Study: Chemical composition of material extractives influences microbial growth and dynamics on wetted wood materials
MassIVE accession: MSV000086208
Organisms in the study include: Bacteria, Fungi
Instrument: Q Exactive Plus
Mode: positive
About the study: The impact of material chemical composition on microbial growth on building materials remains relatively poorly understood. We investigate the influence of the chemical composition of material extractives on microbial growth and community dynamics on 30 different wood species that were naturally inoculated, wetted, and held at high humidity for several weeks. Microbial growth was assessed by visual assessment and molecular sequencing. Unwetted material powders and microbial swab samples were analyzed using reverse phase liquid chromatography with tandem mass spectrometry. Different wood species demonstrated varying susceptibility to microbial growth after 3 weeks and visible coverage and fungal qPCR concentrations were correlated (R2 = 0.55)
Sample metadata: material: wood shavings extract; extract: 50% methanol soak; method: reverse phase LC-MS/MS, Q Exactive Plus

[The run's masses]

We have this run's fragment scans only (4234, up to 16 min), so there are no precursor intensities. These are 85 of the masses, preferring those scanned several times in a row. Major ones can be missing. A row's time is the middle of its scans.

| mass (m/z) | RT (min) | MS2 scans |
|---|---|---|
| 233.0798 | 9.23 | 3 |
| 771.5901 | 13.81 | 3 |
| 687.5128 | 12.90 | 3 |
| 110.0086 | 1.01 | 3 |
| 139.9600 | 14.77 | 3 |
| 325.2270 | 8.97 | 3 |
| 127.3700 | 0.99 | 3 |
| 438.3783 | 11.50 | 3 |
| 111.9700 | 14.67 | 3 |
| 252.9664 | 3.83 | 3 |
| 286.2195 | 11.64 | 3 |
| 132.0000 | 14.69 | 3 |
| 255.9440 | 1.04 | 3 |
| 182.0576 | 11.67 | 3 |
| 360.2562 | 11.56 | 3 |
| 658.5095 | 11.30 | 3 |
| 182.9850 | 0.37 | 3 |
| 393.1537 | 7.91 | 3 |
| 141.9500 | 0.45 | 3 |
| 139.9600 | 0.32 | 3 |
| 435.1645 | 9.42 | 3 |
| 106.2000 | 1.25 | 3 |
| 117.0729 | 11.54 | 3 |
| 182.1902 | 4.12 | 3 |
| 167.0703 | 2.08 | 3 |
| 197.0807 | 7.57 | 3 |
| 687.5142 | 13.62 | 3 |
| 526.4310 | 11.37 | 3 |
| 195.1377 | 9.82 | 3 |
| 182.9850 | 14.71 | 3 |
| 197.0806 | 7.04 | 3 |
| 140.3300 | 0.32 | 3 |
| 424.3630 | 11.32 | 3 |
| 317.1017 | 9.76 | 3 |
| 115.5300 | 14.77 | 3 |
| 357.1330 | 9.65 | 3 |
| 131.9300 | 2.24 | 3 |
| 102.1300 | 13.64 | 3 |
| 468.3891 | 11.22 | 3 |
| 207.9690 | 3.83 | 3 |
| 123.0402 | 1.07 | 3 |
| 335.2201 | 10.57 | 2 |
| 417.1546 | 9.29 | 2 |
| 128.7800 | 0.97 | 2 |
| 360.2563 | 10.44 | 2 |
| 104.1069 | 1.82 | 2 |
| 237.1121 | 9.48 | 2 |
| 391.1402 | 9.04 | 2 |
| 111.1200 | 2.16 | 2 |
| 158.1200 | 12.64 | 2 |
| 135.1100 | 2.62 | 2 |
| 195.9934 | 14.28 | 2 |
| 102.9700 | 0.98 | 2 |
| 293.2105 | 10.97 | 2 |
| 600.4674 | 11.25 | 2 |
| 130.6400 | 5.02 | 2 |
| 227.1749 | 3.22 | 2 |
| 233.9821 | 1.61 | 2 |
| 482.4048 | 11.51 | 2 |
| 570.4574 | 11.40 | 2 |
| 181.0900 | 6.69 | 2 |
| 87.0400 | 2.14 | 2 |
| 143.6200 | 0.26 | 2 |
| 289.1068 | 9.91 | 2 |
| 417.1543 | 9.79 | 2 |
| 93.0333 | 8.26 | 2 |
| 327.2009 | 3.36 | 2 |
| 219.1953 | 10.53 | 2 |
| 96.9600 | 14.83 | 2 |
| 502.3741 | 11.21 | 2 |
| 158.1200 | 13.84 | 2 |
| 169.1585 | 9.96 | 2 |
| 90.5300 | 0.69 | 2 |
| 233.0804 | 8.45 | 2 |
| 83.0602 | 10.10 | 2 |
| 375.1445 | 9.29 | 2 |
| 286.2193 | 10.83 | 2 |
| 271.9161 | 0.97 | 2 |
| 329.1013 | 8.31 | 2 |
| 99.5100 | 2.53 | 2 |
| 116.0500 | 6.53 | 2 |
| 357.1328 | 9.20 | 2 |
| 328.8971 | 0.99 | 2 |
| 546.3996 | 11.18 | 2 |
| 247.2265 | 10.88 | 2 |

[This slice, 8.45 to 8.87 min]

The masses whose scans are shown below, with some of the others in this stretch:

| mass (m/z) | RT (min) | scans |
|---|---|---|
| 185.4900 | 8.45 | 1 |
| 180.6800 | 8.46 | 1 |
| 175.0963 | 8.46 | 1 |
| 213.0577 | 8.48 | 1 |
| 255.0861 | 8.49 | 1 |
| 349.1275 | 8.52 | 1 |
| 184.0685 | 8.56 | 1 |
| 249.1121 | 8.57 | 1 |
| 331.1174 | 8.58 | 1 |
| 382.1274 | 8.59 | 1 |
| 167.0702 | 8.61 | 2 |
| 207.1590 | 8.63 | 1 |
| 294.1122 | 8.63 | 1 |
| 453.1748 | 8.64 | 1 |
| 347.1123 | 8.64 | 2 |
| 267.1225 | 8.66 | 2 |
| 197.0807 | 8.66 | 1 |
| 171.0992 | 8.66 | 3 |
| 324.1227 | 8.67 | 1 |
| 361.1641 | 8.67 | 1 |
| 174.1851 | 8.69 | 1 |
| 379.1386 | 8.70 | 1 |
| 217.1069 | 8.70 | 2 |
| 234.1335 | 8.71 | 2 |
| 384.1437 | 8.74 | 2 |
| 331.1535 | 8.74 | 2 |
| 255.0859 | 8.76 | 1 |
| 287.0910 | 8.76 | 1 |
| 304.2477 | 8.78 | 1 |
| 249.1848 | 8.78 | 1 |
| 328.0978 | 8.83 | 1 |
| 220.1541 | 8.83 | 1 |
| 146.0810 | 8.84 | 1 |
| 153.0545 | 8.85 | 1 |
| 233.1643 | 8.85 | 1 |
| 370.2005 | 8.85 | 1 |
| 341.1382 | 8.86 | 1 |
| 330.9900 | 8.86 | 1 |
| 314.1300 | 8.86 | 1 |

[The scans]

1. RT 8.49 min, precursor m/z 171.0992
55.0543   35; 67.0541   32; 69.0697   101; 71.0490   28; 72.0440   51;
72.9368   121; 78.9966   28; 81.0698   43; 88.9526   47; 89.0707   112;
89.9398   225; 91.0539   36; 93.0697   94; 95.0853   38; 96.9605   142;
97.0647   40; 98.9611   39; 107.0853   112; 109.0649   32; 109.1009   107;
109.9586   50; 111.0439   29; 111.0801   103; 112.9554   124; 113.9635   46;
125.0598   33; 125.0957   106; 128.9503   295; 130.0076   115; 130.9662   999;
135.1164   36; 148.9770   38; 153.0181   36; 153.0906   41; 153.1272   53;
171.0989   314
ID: Unassigned.

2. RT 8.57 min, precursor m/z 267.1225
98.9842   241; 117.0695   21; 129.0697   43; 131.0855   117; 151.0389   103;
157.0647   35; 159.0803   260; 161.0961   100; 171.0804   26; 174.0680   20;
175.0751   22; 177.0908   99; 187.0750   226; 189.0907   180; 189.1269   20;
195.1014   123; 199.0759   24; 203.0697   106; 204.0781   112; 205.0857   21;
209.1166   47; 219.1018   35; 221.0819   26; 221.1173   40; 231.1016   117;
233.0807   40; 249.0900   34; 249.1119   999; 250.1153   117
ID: Likely formula C14H18O5 ([M+H]+, ion C14H19O5+). Confidence 0.91.
Peak assignments:
  249.1119: C14H17O4+ (H2O lost)
  231.1016: C14H15O3+ (2 H2O lost)
  221.1173: C13H17O3+ (CH2O2 lost)
  209.1166: C12H17O3+ (C2H2O2 lost)
  203.0697: C12H11O3+
  195.1014: C11H15O3+ (C3H4O2 lost)
  189.0907: C12H13O2+ (C2H6O3 lost)
  187.0750: C12H11O2+
  177.0908: C11H13O2+ (C3H6O3 lost)
  161.0961: C11H13O+ (C3H6O4 lost)
  159.0803: C11H11O+ (C3H8O4 lost)
  151.0389: C8H7O3+ (C6H12O2 lost)
  131.0855: C10H11+ (C4H8O5 lost)
  129.0697: C10H9+ (C4H10O5 lost)

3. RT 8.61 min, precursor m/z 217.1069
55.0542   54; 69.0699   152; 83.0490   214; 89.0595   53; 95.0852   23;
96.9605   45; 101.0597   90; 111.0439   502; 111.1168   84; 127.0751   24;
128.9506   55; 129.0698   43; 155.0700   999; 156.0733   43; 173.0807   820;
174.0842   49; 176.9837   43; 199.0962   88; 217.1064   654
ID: Ion formula C10H17O5+; adduct and structure open. Confidence 0.99.
Peak assignments:
  217.1064: C10H17O5+ (precursor)
  199.0962: C10H15O4+ (H2O lost)
  173.0807: C8H13O4+ (C2H4O lost)
  155.0700: C8H11O3+ (C2H6O2 lost)
  111.1168: C8H15+ (C2H2O5 lost)
  111.0439: C6H7O2+ (C4H10O3 lost)
  101.0597: C5H9O2+ (C5H8O3 lost)
  89.0595: C4H9O2+ (C6H8O3 lost)
  83.0490: C5H7O+ (C5H10O4 lost)
  69.0699: C5H9+ (C5H8O5 lost)
  55.0542: C4H7+ (C6H10O5 lost)

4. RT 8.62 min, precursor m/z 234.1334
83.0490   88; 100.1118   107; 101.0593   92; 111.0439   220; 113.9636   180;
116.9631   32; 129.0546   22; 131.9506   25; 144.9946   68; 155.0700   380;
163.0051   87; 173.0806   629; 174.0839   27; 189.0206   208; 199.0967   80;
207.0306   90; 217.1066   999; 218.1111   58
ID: Ion formula C10H20NO5+; adduct and structure open. Confidence 1.00.
Peak assignments:
  217.1066: C10H17O5+ (NH3 lost)
  199.0967: C10H15O4+ (H2O + NH3 lost)
  173.0806: C8H13O4+ (C2H7NO lost)
  155.0700: C8H11O3+
  111.0439: C6H7O2+
  101.0593: C5H9O2+ (C5H11NO3 lost)
  83.0490: C5H7O+ (C5H13NO4 lost)

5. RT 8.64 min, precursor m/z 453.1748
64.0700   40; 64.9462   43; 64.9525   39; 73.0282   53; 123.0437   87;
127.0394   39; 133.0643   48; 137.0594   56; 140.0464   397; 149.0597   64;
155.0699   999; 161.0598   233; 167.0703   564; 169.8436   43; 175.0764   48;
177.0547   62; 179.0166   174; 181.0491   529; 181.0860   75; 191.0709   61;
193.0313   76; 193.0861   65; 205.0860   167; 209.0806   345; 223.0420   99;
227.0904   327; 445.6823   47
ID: Ion formula C22H29O10+; adduct and structure open. Confidence 1.00.
Peak assignments:
  227.0904: C11H15O5+
  209.0806: C11H13O4+
  205.0860: C12H13O3+
  193.0861: C11H13O3+
  191.0709: C11H11O3+
  181.0860: C10H13O3+
  181.0491: C9H9O4+
  177.0547: C10H9O3+
  175.0764: C11H11O2+
  167.0703: C9H11O3+
  161.0598: C10H9O2+
  155.0699: C8H11O3+
  149.0597: C9H9O2+
  137.0594: C8H9O2+
  133.0643: C9H9O+
  123.0437: C7H7O2+
  73.0282: C3H5O2+

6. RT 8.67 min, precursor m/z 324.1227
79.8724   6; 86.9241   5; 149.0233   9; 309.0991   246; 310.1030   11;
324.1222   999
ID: Ion formula C19H18NO4+; adduct and structure open. Confidence 1.00.

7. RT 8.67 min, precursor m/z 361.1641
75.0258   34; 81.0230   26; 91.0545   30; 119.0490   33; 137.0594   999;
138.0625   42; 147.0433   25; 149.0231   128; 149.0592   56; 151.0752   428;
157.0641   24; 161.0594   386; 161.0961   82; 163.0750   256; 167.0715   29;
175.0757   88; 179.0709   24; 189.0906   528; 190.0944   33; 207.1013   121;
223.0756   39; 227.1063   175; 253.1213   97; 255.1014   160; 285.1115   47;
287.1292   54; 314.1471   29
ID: Likely formula C20H24O6 ([M+H]+, ion C20H25O6+). Confidence 0.90.
Ranked candidates:
  Dihydrodehydrodiconiferyl alcohol, COc1cc(C2Oc3c(OC)cc(CCCO)cc3C2CO)ccc1O as [M+H]+: 0.11
  COc1cc(C2Oc3c(OC)cc(C(O)C(C)O)cc3C2C)ccc1O as [M+H]+: 0.05
  4,7,9,9'-Tetrahydroxy-3,3'-dimethoxy-8-O-4'-neolignan, COc1cc(C(O)C(CO)Oc2ccc(CCCO)cc2OC)ccc1O as [M+H-H2O]+: 0.03
  other: 0.81
Peak assignments:
  287.1292: C17H19O4+ (C3H6O2 lost)
  285.1115: C17H17O4+ (C3H8O2 lost)
  255.1014: C16H15O3+ (C4H10O3 lost)
  253.1213: C17H17O2+ (C3H8O4 lost)
  227.1063: C15H15O2+ (C5H10O4 lost)
  207.1013: C12H15O3+ (C8H10O3 lost)
  189.0906: C12H13O2+ (C8H12O4 lost)
  175.0757: C11H11O2+ (C9H14O4 lost)
  163.0750: C10H11O2+ (C10H14O4 lost)
  161.0961: C11H13O+
  161.0594: C10H9O2+
  151.0752: C9H11O2+
  149.0592: C9H9O2+
  149.0231: C8H5O3+
  137.0594: C8H9O2+

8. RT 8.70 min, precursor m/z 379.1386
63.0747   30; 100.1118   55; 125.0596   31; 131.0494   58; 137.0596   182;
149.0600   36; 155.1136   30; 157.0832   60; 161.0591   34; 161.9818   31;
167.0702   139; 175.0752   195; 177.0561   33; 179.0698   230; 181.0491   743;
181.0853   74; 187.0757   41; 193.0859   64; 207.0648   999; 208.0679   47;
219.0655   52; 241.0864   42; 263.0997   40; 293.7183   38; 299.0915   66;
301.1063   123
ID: Likely formula C19H22O8 ([M+H]+, ion C19H23O8+). Confidence 0.92.
Ranked candidates for C19H22O8 [M+H]+:
  COc1cc(C(=O)C(CO)Oc2c(OC)cccc2OC)cc(OC)c1O: 0.10
  COc1cc(C(=O)C(CO)c2cc(OC)c(O)c(OC)c2)cc(OC)c1O: 0.09
  other: 0.81
Peak assignments:
  301.1063: C17H17O5+ (C2H6O3 lost)
  299.0915: C17H15O5+
  241.0864: C15H13O3+ (C4H10O5 lost)
  219.0655: C12H11O4+ (C7H12O4 lost)
  207.0648: C11H11O4+ (C8H12O4 lost)
  193.0859: C11H13O3+ (C8H10O5 lost)
  187.0757: C12H11O2+ (C7H12O6 lost)
  181.0853: C10H13O3+ (C9H10O5 lost)
  181.0491: C9H9O4+ (C10H14O4 lost)
  179.0698: C10H11O3+
  175.0752: C11H11O2+
  167.0702: C9H11O3+
  137.0596: C8H9O2+
  131.0494: C9H7O+

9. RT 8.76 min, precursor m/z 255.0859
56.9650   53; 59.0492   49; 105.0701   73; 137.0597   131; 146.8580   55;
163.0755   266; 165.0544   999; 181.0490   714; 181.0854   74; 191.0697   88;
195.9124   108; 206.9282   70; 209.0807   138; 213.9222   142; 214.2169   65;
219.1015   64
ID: Likely formula C12H14O6 ([M+H]+, ion C12H15O6+). Confidence 0.72.
Peak assignments:
  209.0807: C11H13O4+ (CH2O2 lost)
  191.0697: C11H11O3+ (CH2O2 + H2O lost)
  181.0854: C10H13O3+ (C2H2O3 lost)
  181.0490: C9H9O4+ (C3H6O2 lost)
  165.0544: C9H9O3+ (C3H6O3 lost)
  163.0755: C10H11O2+ (C2H4O4 lost)
  137.0597: C8H9O2+ (C4H6O4 lost)
  105.0701: C8H9+ (C4H6O6 lost)
  59.0492: C3H7O+ (C9H8O5 lost)

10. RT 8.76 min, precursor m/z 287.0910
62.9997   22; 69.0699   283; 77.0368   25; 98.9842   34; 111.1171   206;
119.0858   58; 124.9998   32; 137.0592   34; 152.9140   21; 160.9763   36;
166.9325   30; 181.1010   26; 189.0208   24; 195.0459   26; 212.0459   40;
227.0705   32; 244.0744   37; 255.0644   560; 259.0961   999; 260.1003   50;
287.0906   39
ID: Ion formula C16H15O5+; adduct and structure open. Confidence 0.99.
Peak assignments:
  287.0906: C16H15O5+ (precursor)
  259.0961: C15H15O4+ (CO lost)
  255.0644: C15H11O4+ (CH4O lost)
  119.0858: C9H11+ (C7H4O5 lost)
  69.0699: C5H9+

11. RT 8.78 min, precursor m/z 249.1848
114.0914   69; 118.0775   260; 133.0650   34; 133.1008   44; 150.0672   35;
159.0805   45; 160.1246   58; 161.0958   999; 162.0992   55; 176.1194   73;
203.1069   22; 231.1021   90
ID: Ion formula C16H25O2+; adduct and structure open. May be an in-source fragment. Confidence 0.98.
Peak assignments:
  161.0958: C11H13O+ (C5H12O lost)
  133.1008: C10H13+ (C6H12O2 lost)

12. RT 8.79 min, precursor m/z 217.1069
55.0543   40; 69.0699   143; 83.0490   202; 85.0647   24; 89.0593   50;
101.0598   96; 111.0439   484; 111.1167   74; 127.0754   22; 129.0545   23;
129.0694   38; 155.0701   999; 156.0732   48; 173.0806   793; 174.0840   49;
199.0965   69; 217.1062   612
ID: Ion formula C10H17O5+; adduct and structure open. Confidence 0.99.
Peak assignments:
  217.1062: C10H17O5+ (precursor)
  199.0965: C10H15O4+ (H2O lost)
  173.0806: C8H13O4+ (C2H4O lost)
  155.0701: C8H11O3+ (C2H6O2 lost)
  111.1167: C8H15+ (C2H2O5 lost)
  111.0439: C6H7O2+ (C4H10O3 lost)
  101.0598: C5H9O2+ (C5H8O3 lost)
  89.0593: C4H9O2+ (C6H8O3 lost)
  83.0490: C5H7O+ (C5H10O4 lost)
  69.0699: C5H9+ (C5H8O5 lost)

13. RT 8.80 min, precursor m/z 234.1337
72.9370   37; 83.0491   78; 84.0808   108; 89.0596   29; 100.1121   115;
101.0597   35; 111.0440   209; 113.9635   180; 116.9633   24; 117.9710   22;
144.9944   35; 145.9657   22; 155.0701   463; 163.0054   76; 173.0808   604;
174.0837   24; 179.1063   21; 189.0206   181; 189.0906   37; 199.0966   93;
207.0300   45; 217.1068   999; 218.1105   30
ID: Ion formula C10H20NO5+; adduct and structure open. Confidence 1.00.
Peak assignments:
  217.1068: C10H17O5+ (NH3 lost)
  199.0966: C10H15O4+ (H2O + NH3 lost)
  173.0808: C8H13O4+ (C2H7NO lost)
  155.0701: C8H11O3+
  111.0440: C6H7O2+
  83.0491: C5H7O+ (C5H13NO4 lost)

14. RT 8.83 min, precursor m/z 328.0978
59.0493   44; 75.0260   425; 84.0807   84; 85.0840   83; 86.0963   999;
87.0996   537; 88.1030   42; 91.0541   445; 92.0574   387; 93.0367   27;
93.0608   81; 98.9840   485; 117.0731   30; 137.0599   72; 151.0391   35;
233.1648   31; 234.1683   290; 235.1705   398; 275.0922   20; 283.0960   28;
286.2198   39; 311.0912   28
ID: Small ions: 91.0541 C7H7+, 86.0963 C5H12N+, 84.0807 C5H10N+.

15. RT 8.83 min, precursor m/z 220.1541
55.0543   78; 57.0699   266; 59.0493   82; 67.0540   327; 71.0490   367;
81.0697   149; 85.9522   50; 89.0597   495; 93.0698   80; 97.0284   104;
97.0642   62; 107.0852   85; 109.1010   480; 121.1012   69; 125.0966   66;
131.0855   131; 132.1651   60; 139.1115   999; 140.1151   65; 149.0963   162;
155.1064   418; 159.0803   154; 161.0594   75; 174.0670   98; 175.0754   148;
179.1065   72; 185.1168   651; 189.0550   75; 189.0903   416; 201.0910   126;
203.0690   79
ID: Likely formula C10H18O4 ([M+NH4]+, ion C10H22NO4+). Confidence 0.98.
Peak assignments:
  185.1168: C10H17O3+ (H2O + NH3 lost)
  155.1064: C9H15O2+
  149.0963: C10H13O+
  139.1115: C9H15O+
  131.0855: C10H11+
  125.0966: C8H13O+
  121.1012: C9H13+
  109.1010: C8H13+
  107.0852: C8H11+
  97.0642: C6H9O+
  97.0284: C5H5O2+
  93.0698: C7H9+
  89.0597: C4H9O2+ (C6H13NO2 lost)
  81.0697: C6H9+
  71.0490: C4H7O+ (C6H15NO3 lost)
  67.0540: C5H7+
  59.0493: C3H7O+ (C7H15NO3 lost)
  57.0699: C4H9+ (C6H13NO4 lost)
  55.0543: C4H7+ (C6H15NO4 lost)

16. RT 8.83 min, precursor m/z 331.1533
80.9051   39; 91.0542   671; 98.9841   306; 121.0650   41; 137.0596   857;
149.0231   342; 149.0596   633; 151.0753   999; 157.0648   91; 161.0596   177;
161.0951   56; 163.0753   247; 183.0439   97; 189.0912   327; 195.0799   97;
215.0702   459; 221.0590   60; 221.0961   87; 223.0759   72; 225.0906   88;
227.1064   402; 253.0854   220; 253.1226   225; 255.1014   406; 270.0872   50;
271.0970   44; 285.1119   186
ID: Likely formula C19H22O5 ([M+H]+, ion C19H23O5+). Confidence 0.93.
Peak assignments:
  285.1119: C17H17O4+ (C2H6O lost)
  271.0970: C16H15O4+ (C3H8O lost)
  255.1014: C16H15O3+ (C3H8O2 lost)
  253.1226: C17H17O2+ (C2H6O3 lost)
  253.0854: C16H13O3+
  227.1064: C15H15O2+ (C4H8O3 lost)
  225.0906: C15H13O2+ (C4H10O3 lost)
  221.0961: C16H13O+
  215.0702: C13H11O3+ (C6H12O2 lost)
  195.0799: C14H11O+ (C5H12O4 lost)
  189.0912: C12H13O2+ (C7H10O3 lost)
  183.0439: C12H7O2+ (C7H16O3 lost)
  163.0753: C10H11O2+ (C9H12O3 lost)
  161.0951: C11H13O+ (C8H10O4 lost)
  161.0596: C10H9O2+ (C9H14O3 lost)
  157.0648: C11H9O+ (C8H14O4 lost)
  151.0753: C9H11O2+ (C10H12O3 lost)
  149.0596: C9H9O2+ (C10H14O3 lost)
  149.0231: C8H5O3+ (C11H18O2 lost)
  137.0596: C8H9O2+ (C11H14O3 lost)
  121.0650: C8H9O+
  91.0542: C7H7+

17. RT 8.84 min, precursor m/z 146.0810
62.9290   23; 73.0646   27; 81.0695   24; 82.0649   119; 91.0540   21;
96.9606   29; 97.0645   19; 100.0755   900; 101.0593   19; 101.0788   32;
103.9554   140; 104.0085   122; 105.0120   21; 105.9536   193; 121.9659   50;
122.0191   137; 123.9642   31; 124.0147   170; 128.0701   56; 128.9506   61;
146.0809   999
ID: Likely formula C6H11NO3 ([M+H]+, ion C6H12NO3+). Confidence 0.97. Class: Carboxylic acids and derivatives.
Ranked candidates for C6H11NO3 [M+H]+:
  CN1CC(O)CC1C(=O)O: 0.05
  O=C(O)C1CCC(O)CN1: 0.05
  O=C(O)C1CC(O)CCN1: 0.03
  other: 0.87
Peak assignments:
  146.0809: C6H12NO3+ (precursor)
  128.0701: C6H10NO2+ (H2O lost)
  100.0755: C5H10NO+ (CH2O2 lost)
  82.0649: C5H8N+ (CH2O2 + H2O lost)

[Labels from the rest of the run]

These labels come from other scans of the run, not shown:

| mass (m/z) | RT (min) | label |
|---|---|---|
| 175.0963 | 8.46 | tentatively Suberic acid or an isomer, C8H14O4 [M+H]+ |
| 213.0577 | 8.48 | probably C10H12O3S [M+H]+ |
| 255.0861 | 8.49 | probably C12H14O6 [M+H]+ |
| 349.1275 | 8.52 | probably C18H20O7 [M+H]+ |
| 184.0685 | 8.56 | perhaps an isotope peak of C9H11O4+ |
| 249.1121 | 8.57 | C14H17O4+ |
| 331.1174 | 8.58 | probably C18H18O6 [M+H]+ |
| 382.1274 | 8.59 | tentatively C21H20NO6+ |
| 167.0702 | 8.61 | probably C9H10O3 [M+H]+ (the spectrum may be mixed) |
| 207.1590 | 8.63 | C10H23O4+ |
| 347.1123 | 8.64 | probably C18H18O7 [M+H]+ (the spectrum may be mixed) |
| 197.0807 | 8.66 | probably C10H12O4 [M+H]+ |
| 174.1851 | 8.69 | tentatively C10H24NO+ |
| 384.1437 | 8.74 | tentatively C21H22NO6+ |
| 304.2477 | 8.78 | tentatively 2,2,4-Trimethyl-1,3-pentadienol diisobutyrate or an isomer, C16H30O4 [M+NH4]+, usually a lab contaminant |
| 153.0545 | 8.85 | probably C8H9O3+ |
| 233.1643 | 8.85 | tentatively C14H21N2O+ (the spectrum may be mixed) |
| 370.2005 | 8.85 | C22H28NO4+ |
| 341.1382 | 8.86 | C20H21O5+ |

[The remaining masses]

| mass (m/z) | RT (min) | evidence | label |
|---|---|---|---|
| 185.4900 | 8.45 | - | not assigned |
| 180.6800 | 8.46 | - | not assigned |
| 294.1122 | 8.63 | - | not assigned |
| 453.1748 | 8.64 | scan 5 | C22H29O10+ |
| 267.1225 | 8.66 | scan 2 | probably C14H18O5 [M+H]+ |
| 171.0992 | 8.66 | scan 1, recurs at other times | not assigned (perhaps background, or a peak's tail) |
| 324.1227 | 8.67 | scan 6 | C19H18NO4+ |
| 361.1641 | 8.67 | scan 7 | probably C20H24O6 [M+H]+ |
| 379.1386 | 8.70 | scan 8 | probably C19H22O8 [M+H]+ |
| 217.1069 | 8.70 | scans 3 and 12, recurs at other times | C10H17O5+ (perhaps background, or a peak's tail) |
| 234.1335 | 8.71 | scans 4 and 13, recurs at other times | C10H20NO5+ (perhaps background, or a peak's tail) |
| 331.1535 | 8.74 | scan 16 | probably C19H22O5 [M+H]+ |
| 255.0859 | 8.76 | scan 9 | probably C12H14O6 [M+H]+ |
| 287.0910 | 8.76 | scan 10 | C16H15O5+ |
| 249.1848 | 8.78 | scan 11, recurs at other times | C16H25O2+ (perhaps background, or a peak's tail) |
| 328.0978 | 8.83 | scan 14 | not assigned |
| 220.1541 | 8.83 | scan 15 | probably C10H18O4 [M+NH4]+ |
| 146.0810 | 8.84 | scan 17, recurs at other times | probably C6H11NO3 [M+H]+ (perhaps background, or a peak's tail) |
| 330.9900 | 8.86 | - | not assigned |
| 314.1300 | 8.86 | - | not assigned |